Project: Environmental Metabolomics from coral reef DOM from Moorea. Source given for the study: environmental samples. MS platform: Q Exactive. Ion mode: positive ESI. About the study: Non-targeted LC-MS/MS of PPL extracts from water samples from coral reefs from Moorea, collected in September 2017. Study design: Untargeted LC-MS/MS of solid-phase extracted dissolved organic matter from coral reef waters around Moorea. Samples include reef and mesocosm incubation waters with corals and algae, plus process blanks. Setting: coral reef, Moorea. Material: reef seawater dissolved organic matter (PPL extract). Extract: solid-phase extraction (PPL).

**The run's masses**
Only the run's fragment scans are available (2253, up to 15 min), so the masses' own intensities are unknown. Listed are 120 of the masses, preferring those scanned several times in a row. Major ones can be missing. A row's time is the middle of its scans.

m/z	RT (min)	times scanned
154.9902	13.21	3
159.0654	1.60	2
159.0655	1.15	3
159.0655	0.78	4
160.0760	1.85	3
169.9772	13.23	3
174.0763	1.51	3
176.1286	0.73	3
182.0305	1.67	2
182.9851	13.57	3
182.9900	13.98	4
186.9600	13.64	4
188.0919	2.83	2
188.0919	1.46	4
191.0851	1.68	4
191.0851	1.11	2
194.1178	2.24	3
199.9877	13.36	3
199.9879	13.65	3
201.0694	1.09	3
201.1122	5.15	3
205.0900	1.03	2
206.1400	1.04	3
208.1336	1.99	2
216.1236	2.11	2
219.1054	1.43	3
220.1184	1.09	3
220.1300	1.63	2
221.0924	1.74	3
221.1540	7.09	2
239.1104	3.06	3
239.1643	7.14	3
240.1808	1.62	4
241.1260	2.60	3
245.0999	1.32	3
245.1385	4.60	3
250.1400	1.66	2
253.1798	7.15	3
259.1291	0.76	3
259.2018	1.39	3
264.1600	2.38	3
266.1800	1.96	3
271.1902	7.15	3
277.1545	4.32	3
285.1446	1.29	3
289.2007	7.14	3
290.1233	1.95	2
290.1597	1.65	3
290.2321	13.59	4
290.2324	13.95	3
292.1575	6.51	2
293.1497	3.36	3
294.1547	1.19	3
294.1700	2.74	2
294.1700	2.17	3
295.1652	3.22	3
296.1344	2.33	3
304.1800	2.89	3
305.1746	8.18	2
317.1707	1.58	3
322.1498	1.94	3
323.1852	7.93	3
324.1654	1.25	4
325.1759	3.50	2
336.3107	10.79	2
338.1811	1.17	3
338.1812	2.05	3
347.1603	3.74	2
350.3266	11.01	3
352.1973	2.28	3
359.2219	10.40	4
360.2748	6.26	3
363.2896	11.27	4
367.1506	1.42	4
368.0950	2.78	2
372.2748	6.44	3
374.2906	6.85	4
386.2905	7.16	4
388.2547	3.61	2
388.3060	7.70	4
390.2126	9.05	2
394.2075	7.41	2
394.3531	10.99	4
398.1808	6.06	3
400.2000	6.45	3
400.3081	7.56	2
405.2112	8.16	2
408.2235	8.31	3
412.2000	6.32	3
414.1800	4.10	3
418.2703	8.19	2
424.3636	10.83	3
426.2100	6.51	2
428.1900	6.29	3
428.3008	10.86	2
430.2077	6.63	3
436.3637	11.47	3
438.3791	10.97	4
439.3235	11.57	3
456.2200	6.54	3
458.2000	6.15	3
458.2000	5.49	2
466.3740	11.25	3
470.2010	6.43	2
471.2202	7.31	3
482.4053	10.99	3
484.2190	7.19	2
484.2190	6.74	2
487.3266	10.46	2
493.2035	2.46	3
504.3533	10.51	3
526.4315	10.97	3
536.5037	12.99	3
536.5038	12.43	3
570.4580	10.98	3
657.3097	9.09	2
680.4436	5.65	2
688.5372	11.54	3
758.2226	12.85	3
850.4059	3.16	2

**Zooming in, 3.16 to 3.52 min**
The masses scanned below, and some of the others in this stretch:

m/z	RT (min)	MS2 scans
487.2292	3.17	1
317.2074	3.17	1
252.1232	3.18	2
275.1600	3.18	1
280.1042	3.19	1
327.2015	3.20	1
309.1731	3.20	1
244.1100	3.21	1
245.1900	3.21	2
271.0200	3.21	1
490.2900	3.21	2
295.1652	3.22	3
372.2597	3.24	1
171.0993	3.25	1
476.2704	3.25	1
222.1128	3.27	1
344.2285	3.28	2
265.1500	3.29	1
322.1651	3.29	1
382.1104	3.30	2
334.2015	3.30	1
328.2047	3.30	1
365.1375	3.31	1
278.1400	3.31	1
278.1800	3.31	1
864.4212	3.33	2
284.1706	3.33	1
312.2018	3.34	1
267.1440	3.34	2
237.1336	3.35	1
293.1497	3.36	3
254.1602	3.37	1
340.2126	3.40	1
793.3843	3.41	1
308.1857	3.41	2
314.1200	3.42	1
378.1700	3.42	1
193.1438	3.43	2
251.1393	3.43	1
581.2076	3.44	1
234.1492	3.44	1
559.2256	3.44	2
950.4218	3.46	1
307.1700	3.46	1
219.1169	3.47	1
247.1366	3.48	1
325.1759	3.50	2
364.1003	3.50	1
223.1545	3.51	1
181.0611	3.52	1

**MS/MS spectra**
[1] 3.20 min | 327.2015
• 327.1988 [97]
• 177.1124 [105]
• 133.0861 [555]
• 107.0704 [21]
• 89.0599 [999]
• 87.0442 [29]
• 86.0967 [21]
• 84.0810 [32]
[M+H]+ of C14H30O8: heptaethylene glycol, OCCOCCOCCOCCOCCOCCOCCO.
Assigned peaks:
- m/z 327.1988 precursor
- m/z 177.1124 C8H17O4+ (piece *CCOCCOCCOCCO)
- m/z 133.0861 C6H13O3+ (piece *CCOCCOCCO)
- m/z 89.0599 C4H9O2+ (piece *CCOCCO)
Possible structures for C14H30O8 [M+H]+ (probability):
- heptaethylene glycol, OCCOCCOCCOCCOCCOCCOCCO (94%)
- something else (6%)

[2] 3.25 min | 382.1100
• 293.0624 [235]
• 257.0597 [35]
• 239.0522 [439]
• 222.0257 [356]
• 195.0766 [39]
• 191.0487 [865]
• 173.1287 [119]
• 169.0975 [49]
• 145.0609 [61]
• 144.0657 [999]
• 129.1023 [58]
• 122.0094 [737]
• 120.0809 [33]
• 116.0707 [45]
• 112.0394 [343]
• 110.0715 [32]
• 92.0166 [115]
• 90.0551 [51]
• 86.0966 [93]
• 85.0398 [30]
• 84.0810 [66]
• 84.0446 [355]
C13H24N3O6S2+; most likely C13H23N3O6S2 as [M+H]+. No structure assigned.
Assigned peaks:
- m/z 293.0624 C10H17N2O4S2+ (C3H7NO2 lost)
- m/z 239.0522 C7H15N2O3S2+
- m/z 222.0257 C7H12NO3S2+
- m/z 191.0487 C6H11N2O3S+
- m/z 173.1287 C8H17N2O2+
- m/z 169.0975 C8H13N2O2+
- m/z 145.0609 C5H9N2O3+
- m/z 144.0657 C6H10NO3+
- m/z 129.1023 C6H13N2O+
- m/z 116.0707 C5H10NO2+
- m/z 112.0394 C5H6NO2+
- m/z 92.0166 C2H6NOS+
- m/z 90.0551 C3H8NO2+
- m/z 86.0966 C5H12N+
- m/z 84.0810 C5H10N+
- m/z 84.0446 C4H6NO+

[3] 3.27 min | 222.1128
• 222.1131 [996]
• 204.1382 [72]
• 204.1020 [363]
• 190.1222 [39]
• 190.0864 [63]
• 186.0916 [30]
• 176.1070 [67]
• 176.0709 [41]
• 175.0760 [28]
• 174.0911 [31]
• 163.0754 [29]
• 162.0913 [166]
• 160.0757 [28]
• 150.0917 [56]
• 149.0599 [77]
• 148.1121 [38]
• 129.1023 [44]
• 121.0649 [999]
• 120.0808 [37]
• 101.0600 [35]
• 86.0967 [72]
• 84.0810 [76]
Ion formula C12H16NO3+; adduct and structure open.
Assigned peaks:
- m/z 222.1131 precursor
- m/z 204.1020 C12H14NO2+ (H2O lost)
- m/z 190.0864 C11H12NO2+ (CH4O lost)
- m/z 176.1070 C11H14NO+ (CH2O2 lost)
- m/z 176.0709 C10H10NO2+ (C2H6O lost)
- m/z 162.0913 C10H12NO+ (C2H4O2 lost)
- m/z 150.0917 C9H12NO+ (C3H4O2 lost)
- m/z 149.0599 C9H9O2+ (C3H7NO lost)
- m/z 121.0649 C8H9O+
- m/z 86.0967 C5H12N+
- m/z 84.0810 C5H10N+

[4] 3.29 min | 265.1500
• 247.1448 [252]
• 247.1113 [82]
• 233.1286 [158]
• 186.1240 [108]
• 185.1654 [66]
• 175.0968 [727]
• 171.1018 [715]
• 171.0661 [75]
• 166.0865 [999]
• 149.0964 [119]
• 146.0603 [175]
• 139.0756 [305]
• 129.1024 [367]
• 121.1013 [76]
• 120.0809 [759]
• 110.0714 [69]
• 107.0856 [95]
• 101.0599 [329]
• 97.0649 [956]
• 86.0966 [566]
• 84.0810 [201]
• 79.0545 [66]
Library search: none. Formula: undetermined. By mass alone: 129.1024 C6H13N2O+, 120.0809 C8H10N+, 110.0714 C5H8N3+, 86.0966 C5H12N+, 84.0810 C5H10N+. Commonly read as 120.0809 (phenylalanine immonium), 86.0966 (leucine or isoleucine immonium), 84.0810 (lysine or pipecolate immonium), though other structures fit.

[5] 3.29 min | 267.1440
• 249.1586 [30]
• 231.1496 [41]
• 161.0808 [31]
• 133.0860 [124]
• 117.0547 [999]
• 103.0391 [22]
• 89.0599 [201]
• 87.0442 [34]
C11H23O7+; most likely C11H22O7 as [M+H]+. No structure assigned.
Assigned peaks:
- m/z 133.0860 C6H13O3+
- m/z 117.0547 C5H9O3+
- m/z 89.0599 C4H9O2+
Possible structures for C11H22O7 [M+H]+ (probability):
- COC(=O)COCCOCCOCCOCCO (37%)
- something else (63%)

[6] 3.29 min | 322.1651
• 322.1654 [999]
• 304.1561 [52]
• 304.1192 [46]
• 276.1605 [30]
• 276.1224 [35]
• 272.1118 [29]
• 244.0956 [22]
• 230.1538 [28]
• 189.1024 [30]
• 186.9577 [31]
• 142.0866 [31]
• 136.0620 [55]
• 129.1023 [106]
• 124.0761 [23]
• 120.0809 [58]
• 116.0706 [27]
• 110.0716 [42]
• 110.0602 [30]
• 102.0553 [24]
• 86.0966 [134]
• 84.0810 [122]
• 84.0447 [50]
Ion formula probably C17H24NO5+.
Assigned peaks:
- m/z 322.1654 precursor
- m/z 276.1605 C16H22NO3+ (CH2O2 lost)
- m/z 276.1224 C15H18NO4+ (C2H6O lost)
- m/z 230.1538 C15H20NO+ (C2H4O4 lost)
- m/z 142.0866 C7H12NO2+
- m/z 124.0761 C7H10NO+
- m/z 120.0809 C8H10N+
- m/z 116.0706 C5H10NO2+
- m/z 110.0602 C6H8NO+
- m/z 102.0553 C4H8NO2+
- m/z 86.0966 C5H12N+
- m/z 84.0810 C5H10N+
- m/z 84.0447 C4H6NO+

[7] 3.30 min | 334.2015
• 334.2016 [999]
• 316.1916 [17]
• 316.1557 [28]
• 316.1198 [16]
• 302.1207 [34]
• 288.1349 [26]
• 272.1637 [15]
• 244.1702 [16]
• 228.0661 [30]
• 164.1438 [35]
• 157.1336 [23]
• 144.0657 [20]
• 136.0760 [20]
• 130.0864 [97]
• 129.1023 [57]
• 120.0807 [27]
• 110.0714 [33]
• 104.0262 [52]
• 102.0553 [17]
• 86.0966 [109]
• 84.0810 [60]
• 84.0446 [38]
Ion formula probably C19H28NO4+.
Assigned peaks:
- m/z 334.2016 precursor
- m/z 316.1916 C19H26NO3+ (H2O lost)
- m/z 288.1349 C17H20O4+•
- m/z 272.1637 C17H22NO2+ (C2H6O2 lost)
- m/z 244.1702 C16H22NO+ (C3H6O3 lost)
- m/z 164.1438 C11H18N+
- m/z 144.0657 C6H10NO3+
- m/z 136.0760 C8H10NO+
- m/z 130.0864 C6H12NO2+
- m/z 120.0807 C8H10N+
- m/z 104.0262 C7H4O+•
- m/z 102.0553 C4H8NO2+
- m/z 86.0966 C5H12N+
- m/z 84.0810 C5H10N+
- m/z 84.0446 C4H6NO+

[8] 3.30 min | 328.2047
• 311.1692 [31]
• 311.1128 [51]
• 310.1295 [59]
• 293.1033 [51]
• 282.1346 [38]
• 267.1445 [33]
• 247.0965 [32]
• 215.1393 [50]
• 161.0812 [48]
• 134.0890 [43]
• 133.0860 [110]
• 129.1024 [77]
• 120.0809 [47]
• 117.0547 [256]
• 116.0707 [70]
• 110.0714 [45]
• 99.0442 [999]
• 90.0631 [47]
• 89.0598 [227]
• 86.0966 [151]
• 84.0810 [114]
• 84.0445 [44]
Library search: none. Formula: undetermined. By mass alone: 129.1024 C6H13N2O+, 117.0547 C5H9O3+, 116.0707 C5H10NO2+, 99.0442 C5H7O2+, 89.0598 C4H9O2+, 86.0966 C5H12N+, 84.0810 C5H10N+. Commonly read as 89.0598 (polyethylene glycol unit), 86.0966 (leucine or isoleucine immonium), though other structures fit.

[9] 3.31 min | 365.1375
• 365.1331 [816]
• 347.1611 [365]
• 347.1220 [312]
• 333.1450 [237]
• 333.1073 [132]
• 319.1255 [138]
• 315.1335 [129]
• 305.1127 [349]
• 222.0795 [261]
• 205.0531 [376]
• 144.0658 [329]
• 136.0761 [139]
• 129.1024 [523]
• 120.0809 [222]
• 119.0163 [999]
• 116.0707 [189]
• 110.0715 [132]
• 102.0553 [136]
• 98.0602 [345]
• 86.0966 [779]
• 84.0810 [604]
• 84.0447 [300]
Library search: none. Formula: undetermined. By mass alone: 144.0658 C6H10NO3+, 136.0761 C8H10NO+, 129.1024 C6H13N2O+, 120.0809 C8H10N+, 116.0707 C5H10NO2+, 110.0715 C5H8N3+, 102.0553 C4H8NO2+, 98.0602 C5H8NO+, 86.0966 C5H12N+, 84.0810 C5H10N+, 84.0447 C4H6NO+. Commonly read as 120.0809 (phenylalanine immonium), 86.0966 (leucine or isoleucine immonium), 84.0810 (lysine or pipecolate immonium), though other structures fit.

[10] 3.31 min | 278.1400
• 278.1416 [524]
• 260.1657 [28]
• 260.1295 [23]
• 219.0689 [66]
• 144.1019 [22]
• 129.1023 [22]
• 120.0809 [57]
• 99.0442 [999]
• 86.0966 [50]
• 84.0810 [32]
Ion formula probably C12H24NO4S+.
Assigned peaks:
- m/z 278.1416 precursor
- m/z 219.0689 C9H15O4S+ (C3H9N lost)
- m/z 120.0809 C8H10N+
- m/z 99.0442 C5H7O2+
- m/z 86.0966 C5H12N+

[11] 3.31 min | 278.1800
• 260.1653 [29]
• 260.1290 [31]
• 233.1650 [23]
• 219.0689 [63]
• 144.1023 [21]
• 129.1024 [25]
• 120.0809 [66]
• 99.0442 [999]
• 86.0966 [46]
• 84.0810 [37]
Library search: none. Formula: undetermined.

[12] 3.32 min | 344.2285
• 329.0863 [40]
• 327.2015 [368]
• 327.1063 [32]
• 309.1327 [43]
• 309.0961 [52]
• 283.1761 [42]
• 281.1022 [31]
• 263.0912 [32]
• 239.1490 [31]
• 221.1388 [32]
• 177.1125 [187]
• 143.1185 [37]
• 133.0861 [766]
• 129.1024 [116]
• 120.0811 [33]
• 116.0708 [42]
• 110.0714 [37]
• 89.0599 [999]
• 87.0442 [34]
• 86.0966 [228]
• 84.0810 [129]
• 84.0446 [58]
Elutes with scan 1, and the two masses fit one molecule, C14H30O8, as [M+H]+ there and [M+NH4]+ here. So this ion is probably C14H34NO8+.
Assigned peaks:
- m/z 327.2015 C14H31O8+ (NH3 lost)
- m/z 283.1761 C12H27O7+ (C2H7NO lost)
- m/z 177.1125 C8H17O4+
- m/z 133.0861 C6H13O3+
- m/z 89.0599 C4H9O2+

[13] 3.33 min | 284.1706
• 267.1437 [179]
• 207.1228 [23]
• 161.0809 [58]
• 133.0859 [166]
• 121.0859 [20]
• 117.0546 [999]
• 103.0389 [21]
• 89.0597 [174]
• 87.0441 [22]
Appears at about the same time as scan 5, and the two masses fit one molecule, C11H22O7, as [M+H]+ there and [M+NH4]+ here. Tentatively COC(=O)COCCOCCOCCOCCO (C11H22O7, [M+NH4]+). Likely class: Carboxylic acids and derivatives.
Assigned peaks:
- m/z 267.1437 C11H23O7+ (NH3 lost)
- m/z 133.0859 C6H13O3+
- m/z 117.0546 C5H9O3+
- m/z 89.0597 C4H9O2+
Possible structures for C11H22O7 [M+NH4]+ (probability):
- COC(=O)COCCOCCOCCOCCO (69%)
- something else (31%)

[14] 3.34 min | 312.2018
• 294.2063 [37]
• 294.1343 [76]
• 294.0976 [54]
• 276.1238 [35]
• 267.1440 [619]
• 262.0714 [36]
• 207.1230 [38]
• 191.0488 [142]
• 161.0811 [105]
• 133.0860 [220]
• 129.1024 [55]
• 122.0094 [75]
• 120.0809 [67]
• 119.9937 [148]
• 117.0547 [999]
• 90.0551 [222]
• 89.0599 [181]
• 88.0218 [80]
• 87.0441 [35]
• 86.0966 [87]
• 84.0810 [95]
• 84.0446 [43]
Ion formula probably C13H30NO7+.
Assigned peaks:
- m/z 267.1440 C11H23O7+ (C2H7N lost)
- m/z 161.0811 C7H13O4+
- m/z 133.0860 C6H13O3+
- m/z 117.0547 C5H9O3+
- m/z 89.0599 C4H9O2+

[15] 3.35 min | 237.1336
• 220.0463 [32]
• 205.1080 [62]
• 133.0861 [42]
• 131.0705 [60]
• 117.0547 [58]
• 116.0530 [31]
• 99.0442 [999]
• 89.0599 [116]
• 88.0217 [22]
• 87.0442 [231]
Ion formula C10H21O6+; adduct and structure open. Likely class: Carboxylic acids and derivatives.
Assigned peaks:
- m/z 205.1080 C9H17O5+ (CH4O lost)
- m/z 133.0861 C6H13O3+
- m/z 131.0705 C6H11O3+
- m/z 117.0547 C5H9O3+
- m/z 99.0442 C5H7O2+
- m/z 89.0599 C4H9O2+
- m/z 87.0442 C4H7O2+

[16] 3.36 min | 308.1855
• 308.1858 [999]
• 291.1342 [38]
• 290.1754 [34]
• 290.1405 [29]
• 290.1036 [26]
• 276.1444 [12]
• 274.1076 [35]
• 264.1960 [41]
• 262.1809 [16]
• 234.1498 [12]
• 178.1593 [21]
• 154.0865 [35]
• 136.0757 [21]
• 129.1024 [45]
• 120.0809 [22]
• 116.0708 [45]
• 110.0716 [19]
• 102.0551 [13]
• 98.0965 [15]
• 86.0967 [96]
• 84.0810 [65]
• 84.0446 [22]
Ion formula probably C17H26NO4+.
Assigned peaks:
- m/z 308.1858 precursor
- m/z 290.1754 C17H24NO3+ (H2O lost)
- m/z 264.1960 C16H26NO2+ (CO2 lost)
- m/z 262.1809 C16H24NO2+ (CH2O2 lost)
- m/z 234.1498 C14H20NO2+ (C3H6O2 lost)
- m/z 178.1593 C12H20N+
- m/z 154.0865 C8H12NO2+
- m/z 136.0757 C8H10NO+
- m/z 120.0809 C8H10N+
- m/z 116.0708 C5H10NO2+
- m/z 102.0551 C4H8NO2+
- m/z 98.0965 C6H12N+
- m/z 86.0967 C5H12N+
- m/z 84.0810 C5H10N+
- m/z 84.0446 C4H6NO+

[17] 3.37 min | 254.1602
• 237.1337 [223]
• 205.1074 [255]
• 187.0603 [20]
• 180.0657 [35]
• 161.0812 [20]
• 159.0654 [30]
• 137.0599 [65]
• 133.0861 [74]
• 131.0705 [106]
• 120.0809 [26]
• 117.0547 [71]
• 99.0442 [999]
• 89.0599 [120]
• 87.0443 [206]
Ion formula C10H24NO6+; adduct and structure open.
Assigned peaks:
- m/z 237.1337 C10H21O6+ (NH3 lost)
- m/z 205.1074 C9H17O5+
- m/z 137.0599 C8H9O2+
- m/z 133.0861 C6H13O3+
- m/z 131.0705 C6H11O3+
- m/z 117.0547 C5H9O3+
- m/z 99.0442 C5H7O2+
- m/z 89.0599 C4H9O2+
- m/z 87.0443 C4H7O2+

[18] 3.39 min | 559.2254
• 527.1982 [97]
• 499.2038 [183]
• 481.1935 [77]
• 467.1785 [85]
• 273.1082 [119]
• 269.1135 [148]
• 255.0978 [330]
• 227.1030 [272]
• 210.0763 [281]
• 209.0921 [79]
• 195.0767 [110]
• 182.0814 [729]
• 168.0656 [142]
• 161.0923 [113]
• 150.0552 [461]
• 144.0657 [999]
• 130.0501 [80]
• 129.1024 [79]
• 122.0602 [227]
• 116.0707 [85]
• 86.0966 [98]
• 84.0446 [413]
C23H35N4O12+; most likely C23H34N4O12 as [M+H]+. No structure assigned.
Assigned peaks:
- m/z 527.1982 C22H31N4O11+ (CH4O lost)
- m/z 499.2038 C21H31N4O10+ (C2H4O2 lost)
- m/z 481.1935 C21H29N4O9+ (C2H6O3 lost)
- m/z 467.1785 C20H27N4O9+ (C3H8O3 lost)
- m/z 273.1082 C11H17N2O6+
- m/z 269.1135 C12H17N2O5+
- m/z 255.0978 C11H15N2O5+
- m/z 227.1030 C10H15N2O4+
- m/z 210.0763 C10H12NO4+
- m/z 209.0921 C10H13N2O3+
- m/z 195.0767 C9H11N2O3+
- m/z 182.0814 C9H12NO3+
- m/z 168.0656 C8H10NO3+
- m/z 161.0923 C6H13N2O3+
- m/z 150.0552 C8H8NO2+
- m/z 144.0657 C6H10NO3+
- m/z 130.0501 C5H8NO3+
- m/z 129.1024 C6H13N2O+
- m/z 122.0602 C7H8NO+
- m/z 116.0707 C5H10NO2+
- m/z 86.0966 C5H12N+
- m/z 84.0446 C4H6NO+

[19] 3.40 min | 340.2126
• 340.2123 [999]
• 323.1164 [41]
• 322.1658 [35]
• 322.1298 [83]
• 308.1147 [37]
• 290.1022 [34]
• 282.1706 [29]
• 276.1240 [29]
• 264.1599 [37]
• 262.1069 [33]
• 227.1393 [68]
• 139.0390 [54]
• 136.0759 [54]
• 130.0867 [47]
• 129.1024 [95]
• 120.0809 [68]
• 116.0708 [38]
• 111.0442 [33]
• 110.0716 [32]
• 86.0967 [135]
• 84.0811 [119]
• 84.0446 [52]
Ion formula probably C18H30NO5+. A better scan would help confirm this.
Assigned peaks:
- m/z 340.2123 precursor
- m/z 282.1706 C15H24NO4+ (C3H6O lost)
- m/z 264.1599 C15H22NO3+ (C3H8O2 lost)
- m/z 139.0390 C7H7O3+
- m/z 136.0759 C8H10NO+
- m/z 130.0867 C6H12NO2+
- m/z 120.0809 C8H10N+
- m/z 116.0708 C5H10NO2+
- m/z 111.0442 C6H7O2+
- m/z 86.0967 C5H12N+
- m/z 84.0811 C5H10N+
- m/z 84.0446 C4H6NO+

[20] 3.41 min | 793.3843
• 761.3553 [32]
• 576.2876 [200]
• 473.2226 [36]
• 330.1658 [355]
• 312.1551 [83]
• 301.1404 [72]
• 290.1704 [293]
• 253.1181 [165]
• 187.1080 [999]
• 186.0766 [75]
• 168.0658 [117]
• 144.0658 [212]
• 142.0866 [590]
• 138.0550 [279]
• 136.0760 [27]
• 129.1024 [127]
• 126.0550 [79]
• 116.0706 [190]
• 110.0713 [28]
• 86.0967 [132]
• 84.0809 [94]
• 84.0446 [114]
C33H57N6O16+; most likely C33H56N6O16 as [M+H]+. No structure assigned. Likely class: Carboxylic acids and derivatives.
Assigned peaks:
- m/z 330.1658 C14H24N3O6+
- m/z 312.1551 C14H22N3O5+
- m/z 290.1704 C12H24N3O5+
- m/z 253.1181 C12H17N2O4+
- m/z 187.1080 C8H15N2O3+
- m/z 186.0766 C8H12NO4+
- m/z 168.0658 C8H10NO3+
- m/z 144.0658 C6H10NO3+
- m/z 142.0866 C7H12NO2+
- m/z 138.0550 C7H8NO2+
- m/z 129.1024 C6H13N2O+
- m/z 126.0550 C6H8NO2+
- m/z 116.0706 C5H10NO2+
- m/z 86.0967 C5H12N+
- m/z 84.0809 C5H10N+
- m/z 84.0446 C4H6NO+
Possible structures for C33H56N6O16 [M+H]+ (probability):
- COC(=O)C(N)CCCC(NC(=O)CCC(NC(=O)C(C)NC(=O)C(C)OC1C(O)C(CO)OC(OC)C1NC(C)=O)C(=O)OC)C(=O)NC(C)C(=O)OC (in silico) (11%)
- something else (89%)

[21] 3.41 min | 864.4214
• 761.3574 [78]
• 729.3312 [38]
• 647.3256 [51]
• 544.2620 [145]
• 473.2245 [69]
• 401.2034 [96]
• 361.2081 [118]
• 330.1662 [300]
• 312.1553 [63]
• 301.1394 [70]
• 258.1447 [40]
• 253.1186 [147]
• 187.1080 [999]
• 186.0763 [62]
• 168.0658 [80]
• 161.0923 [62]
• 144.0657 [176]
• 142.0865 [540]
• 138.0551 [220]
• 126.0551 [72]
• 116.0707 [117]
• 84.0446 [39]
C36H62N7O17+; most likely C36H61N7O17 as [M+H]+. No structure assigned. Likely class: Carboxylic acids and derivatives.
Assigned peaks:
- m/z 761.3574 C32H53N6O15+
- m/z 361.2081 C15H29N4O6+
- m/z 312.1553 C14H22N3O5+
- m/z 301.1394 C13H21N2O6+
- m/z 258.1447 C11H20N3O4+
- m/z 253.1186 C12H17N2O4+
- m/z 187.1080 C8H15N2O3+
- m/z 186.0763 C8H12NO4+
- m/z 168.0658 C8H10NO3+
- m/z 161.0923 C6H13N2O3+
- m/z 144.0657 C6H10NO3+
- m/z 142.0865 C7H12NO2+
- m/z 138.0551 C7H8NO2+
- m/z 126.0551 C6H8NO2+
- m/z 116.0707 C5H10NO2+

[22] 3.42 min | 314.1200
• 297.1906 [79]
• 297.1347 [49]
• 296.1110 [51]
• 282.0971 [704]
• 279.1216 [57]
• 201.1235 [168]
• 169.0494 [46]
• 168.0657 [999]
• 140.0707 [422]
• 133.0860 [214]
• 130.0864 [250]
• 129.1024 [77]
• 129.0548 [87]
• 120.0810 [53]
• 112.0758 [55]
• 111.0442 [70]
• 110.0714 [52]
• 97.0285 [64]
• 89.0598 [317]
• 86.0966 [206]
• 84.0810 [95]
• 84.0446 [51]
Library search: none. Formula: undetermined. By mass alone: 140.0707 C7H10NO2+, 133.0860 C6H13O3+, 130.0864 C6H12NO2+, 129.0548 C6H9O3+, 120.0810 C8H10N+, 112.0758 C6H10NO+, 111.0442 C6H7O2+, 110.0714 C5H8N3+, 97.0285 C5H5O2+, 89.0598 C4H9O2+, 86.0966 C5H12N+, 84.0810 C5H10N+, 84.0446 C4H6NO+. Commonly read as 133.0860 (polyethylene glycol unit), 89.0598 (polyethylene glycol unit), 86.0966 (leucine or isoleucine immonium), though other structures fit.

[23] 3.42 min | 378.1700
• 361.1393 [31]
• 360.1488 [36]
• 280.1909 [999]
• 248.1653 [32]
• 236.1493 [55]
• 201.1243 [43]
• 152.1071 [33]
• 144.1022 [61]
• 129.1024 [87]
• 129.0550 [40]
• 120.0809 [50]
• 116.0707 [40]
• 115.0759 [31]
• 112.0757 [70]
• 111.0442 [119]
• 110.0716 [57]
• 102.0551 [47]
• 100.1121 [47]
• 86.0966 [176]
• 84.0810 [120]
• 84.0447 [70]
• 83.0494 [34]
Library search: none. Formula: undetermined. By mass alone: 144.1022 C7H14NO2+, 129.1024 C6H13N2O+, 120.0809 C8H10N+, 112.0757 C6H10NO+, 111.0442 C6H7O2+, 110.0716 C5H8N3+, 86.0966 C5H12N+, 84.0810 C5H10N+, 84.0447 C4H6NO+. Commonly read as 86.0966 (leucine or isoleucine immonium), though other structures fit.

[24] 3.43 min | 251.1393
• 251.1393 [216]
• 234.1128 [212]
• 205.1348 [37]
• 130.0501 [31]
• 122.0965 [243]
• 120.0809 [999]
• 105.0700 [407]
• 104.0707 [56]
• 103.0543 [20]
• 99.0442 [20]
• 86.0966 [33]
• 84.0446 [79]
Ion formula C13H19N2O3+; adduct and structure open.
Assigned peaks:
- m/z 251.1393 precursor
- m/z 234.1128 C13H16NO3+ (NH3 lost)
- m/z 122.0965 C8H12N+
- m/z 120.0809 C8H10N+
- m/z 105.0700 C8H9+
- m/z 104.0707 C4H10NO2+
- m/z 84.0446 C4H6NO+

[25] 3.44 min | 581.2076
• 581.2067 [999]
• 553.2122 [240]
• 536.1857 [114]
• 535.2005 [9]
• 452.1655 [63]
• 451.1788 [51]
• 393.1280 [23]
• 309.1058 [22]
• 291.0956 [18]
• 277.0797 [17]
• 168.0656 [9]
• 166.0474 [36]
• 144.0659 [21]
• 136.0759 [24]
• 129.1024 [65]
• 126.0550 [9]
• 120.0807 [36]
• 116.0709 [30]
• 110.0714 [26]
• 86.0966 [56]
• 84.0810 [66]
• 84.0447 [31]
Elutes with scan 18, and together they fit one molecule, C23H34N4O12, as [M+H]+ there and [M+Na]+ here. The ion is then C23H34N4NaO12+.
Assigned peaks:
- m/z 581.2067 precursor
- m/z 553.2122 C22H34N4NaO11+ (CO lost)
- m/z 536.1857 C22H31N3NaO11+ (CH3NO lost)
- m/z 309.1058 C12H18N2NaO6+
- m/z 291.0956 C12H16N2NaO5+
- m/z 277.0797 C11H14N2NaO5+
- m/z 166.0474 C6H9NNaO3+
- m/z 144.0659 C6H10NO3+
- m/z 136.0759 C8H10NO+
- m/z 129.1024 C6H13N2O+
- m/z 120.0807 C8H10N+
- m/z 116.0709 C5H10NO2+
- m/z 110.0714 C5H8N3+
- m/z 86.0966 C5H12N+
- m/z 84.0810 C5H10N+
- m/z 84.0447 C4H6NO+

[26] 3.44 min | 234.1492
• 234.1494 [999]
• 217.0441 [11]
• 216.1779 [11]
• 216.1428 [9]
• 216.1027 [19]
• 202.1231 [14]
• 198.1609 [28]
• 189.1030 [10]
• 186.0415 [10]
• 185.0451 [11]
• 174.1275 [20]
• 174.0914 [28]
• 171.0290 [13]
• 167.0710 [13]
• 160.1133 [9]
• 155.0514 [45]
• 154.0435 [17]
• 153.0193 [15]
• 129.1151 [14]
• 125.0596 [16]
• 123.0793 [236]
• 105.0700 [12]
Ion formula C14H20NO2+; adduct and structure open. A better scan would help confirm this.

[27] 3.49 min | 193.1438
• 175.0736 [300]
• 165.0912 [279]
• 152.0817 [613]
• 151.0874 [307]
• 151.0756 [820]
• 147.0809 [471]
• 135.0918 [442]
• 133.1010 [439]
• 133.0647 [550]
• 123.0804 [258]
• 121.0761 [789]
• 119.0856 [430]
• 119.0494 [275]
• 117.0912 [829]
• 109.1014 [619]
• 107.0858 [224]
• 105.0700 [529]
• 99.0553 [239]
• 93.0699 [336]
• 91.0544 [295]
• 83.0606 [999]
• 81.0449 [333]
Ion formula C9H21O4+; adduct and structure open. A better scan would help confirm this.

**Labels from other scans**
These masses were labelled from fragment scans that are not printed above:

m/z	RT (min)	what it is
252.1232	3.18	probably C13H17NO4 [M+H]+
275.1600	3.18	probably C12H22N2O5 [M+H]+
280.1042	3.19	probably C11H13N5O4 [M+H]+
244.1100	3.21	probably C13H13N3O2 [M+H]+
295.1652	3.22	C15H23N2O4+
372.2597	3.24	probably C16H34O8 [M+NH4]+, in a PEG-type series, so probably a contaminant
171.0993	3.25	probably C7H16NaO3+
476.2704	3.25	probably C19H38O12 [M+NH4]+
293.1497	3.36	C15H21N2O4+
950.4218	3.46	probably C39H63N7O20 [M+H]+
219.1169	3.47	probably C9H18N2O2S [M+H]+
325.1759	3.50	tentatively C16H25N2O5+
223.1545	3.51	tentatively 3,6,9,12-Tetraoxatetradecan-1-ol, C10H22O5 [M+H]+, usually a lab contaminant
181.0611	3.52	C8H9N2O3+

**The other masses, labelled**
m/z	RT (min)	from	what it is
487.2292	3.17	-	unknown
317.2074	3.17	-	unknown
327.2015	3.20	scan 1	heptaethylene glycol, C14H30O8 [M+H]+, usually a lab contaminant
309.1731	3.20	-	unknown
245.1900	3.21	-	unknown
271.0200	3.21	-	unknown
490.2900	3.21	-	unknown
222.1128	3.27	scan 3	C12H16NO3+
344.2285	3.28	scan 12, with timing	probably [M+NH4]+ of the molecule that gives 327.2015 (heptaethylene glycol), usually a lab contaminant
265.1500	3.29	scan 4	unknown
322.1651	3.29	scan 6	tentatively C17H24NO5+
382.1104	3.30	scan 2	probably C13H23N3O6S2 [M+H]+
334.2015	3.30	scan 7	tentatively C19H28NO4+
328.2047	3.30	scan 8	unknown
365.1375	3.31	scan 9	unknown
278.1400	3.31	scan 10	tentatively C12H24NO4S+
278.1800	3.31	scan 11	unknown
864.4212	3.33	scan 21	probably C36H61N7O17 [M+H]+
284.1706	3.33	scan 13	tentatively COC(=O)COCCOCCOCCOCCO, C11H22O7 [M+NH4]+, usually a lab contaminant
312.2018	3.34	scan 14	tentatively C13H30NO7+, in a PEG-type series, so probably a contaminant
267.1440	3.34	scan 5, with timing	probably [M+H]+ of the molecule that gives 284.1706 (tentatively COC(=O)COCCOCCOCCOCCO), usually a lab contaminant
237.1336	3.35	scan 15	C10H21O6+
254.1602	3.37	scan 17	C10H24NO6+
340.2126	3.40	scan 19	tentatively C18H30NO5+
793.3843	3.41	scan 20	probably C33H56N6O16 [M+H]+
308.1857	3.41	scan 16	tentatively C17H26NO4+
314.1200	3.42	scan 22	unknown
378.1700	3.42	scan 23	unknown
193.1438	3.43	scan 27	probably C9H21O4+
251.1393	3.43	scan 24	C13H19N2O3+
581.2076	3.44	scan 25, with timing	probably [M+Na]+ of the molecule that gives 559.2256 (C23H34N4O12)
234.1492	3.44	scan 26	probably C14H20NO2+
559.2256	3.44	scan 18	probably C23H34N4O12 [M+H]+
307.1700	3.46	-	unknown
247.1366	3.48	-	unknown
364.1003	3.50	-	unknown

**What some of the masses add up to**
- At 3.20 min, 2 masses probably come from one molecule, heptaethylene glycol (C14H30O8), usually a lab contaminant: 327.2015 [M+H]+ and 344.2285 [M+NH4]+.
- At 3.33 min, 2 masses probably come from one molecule, tentatively COC(=O)COCCOCCOCCOCCO (C11H22O7), usually a lab contaminant: 284.1706 [M+NH4]+ and 267.1440 [M+H]+.
- At 3.44 min, 2 masses probably come from one molecule, C23H34N4O12: 559.2256 [M+H]+ and 581.2076 [M+Na]+.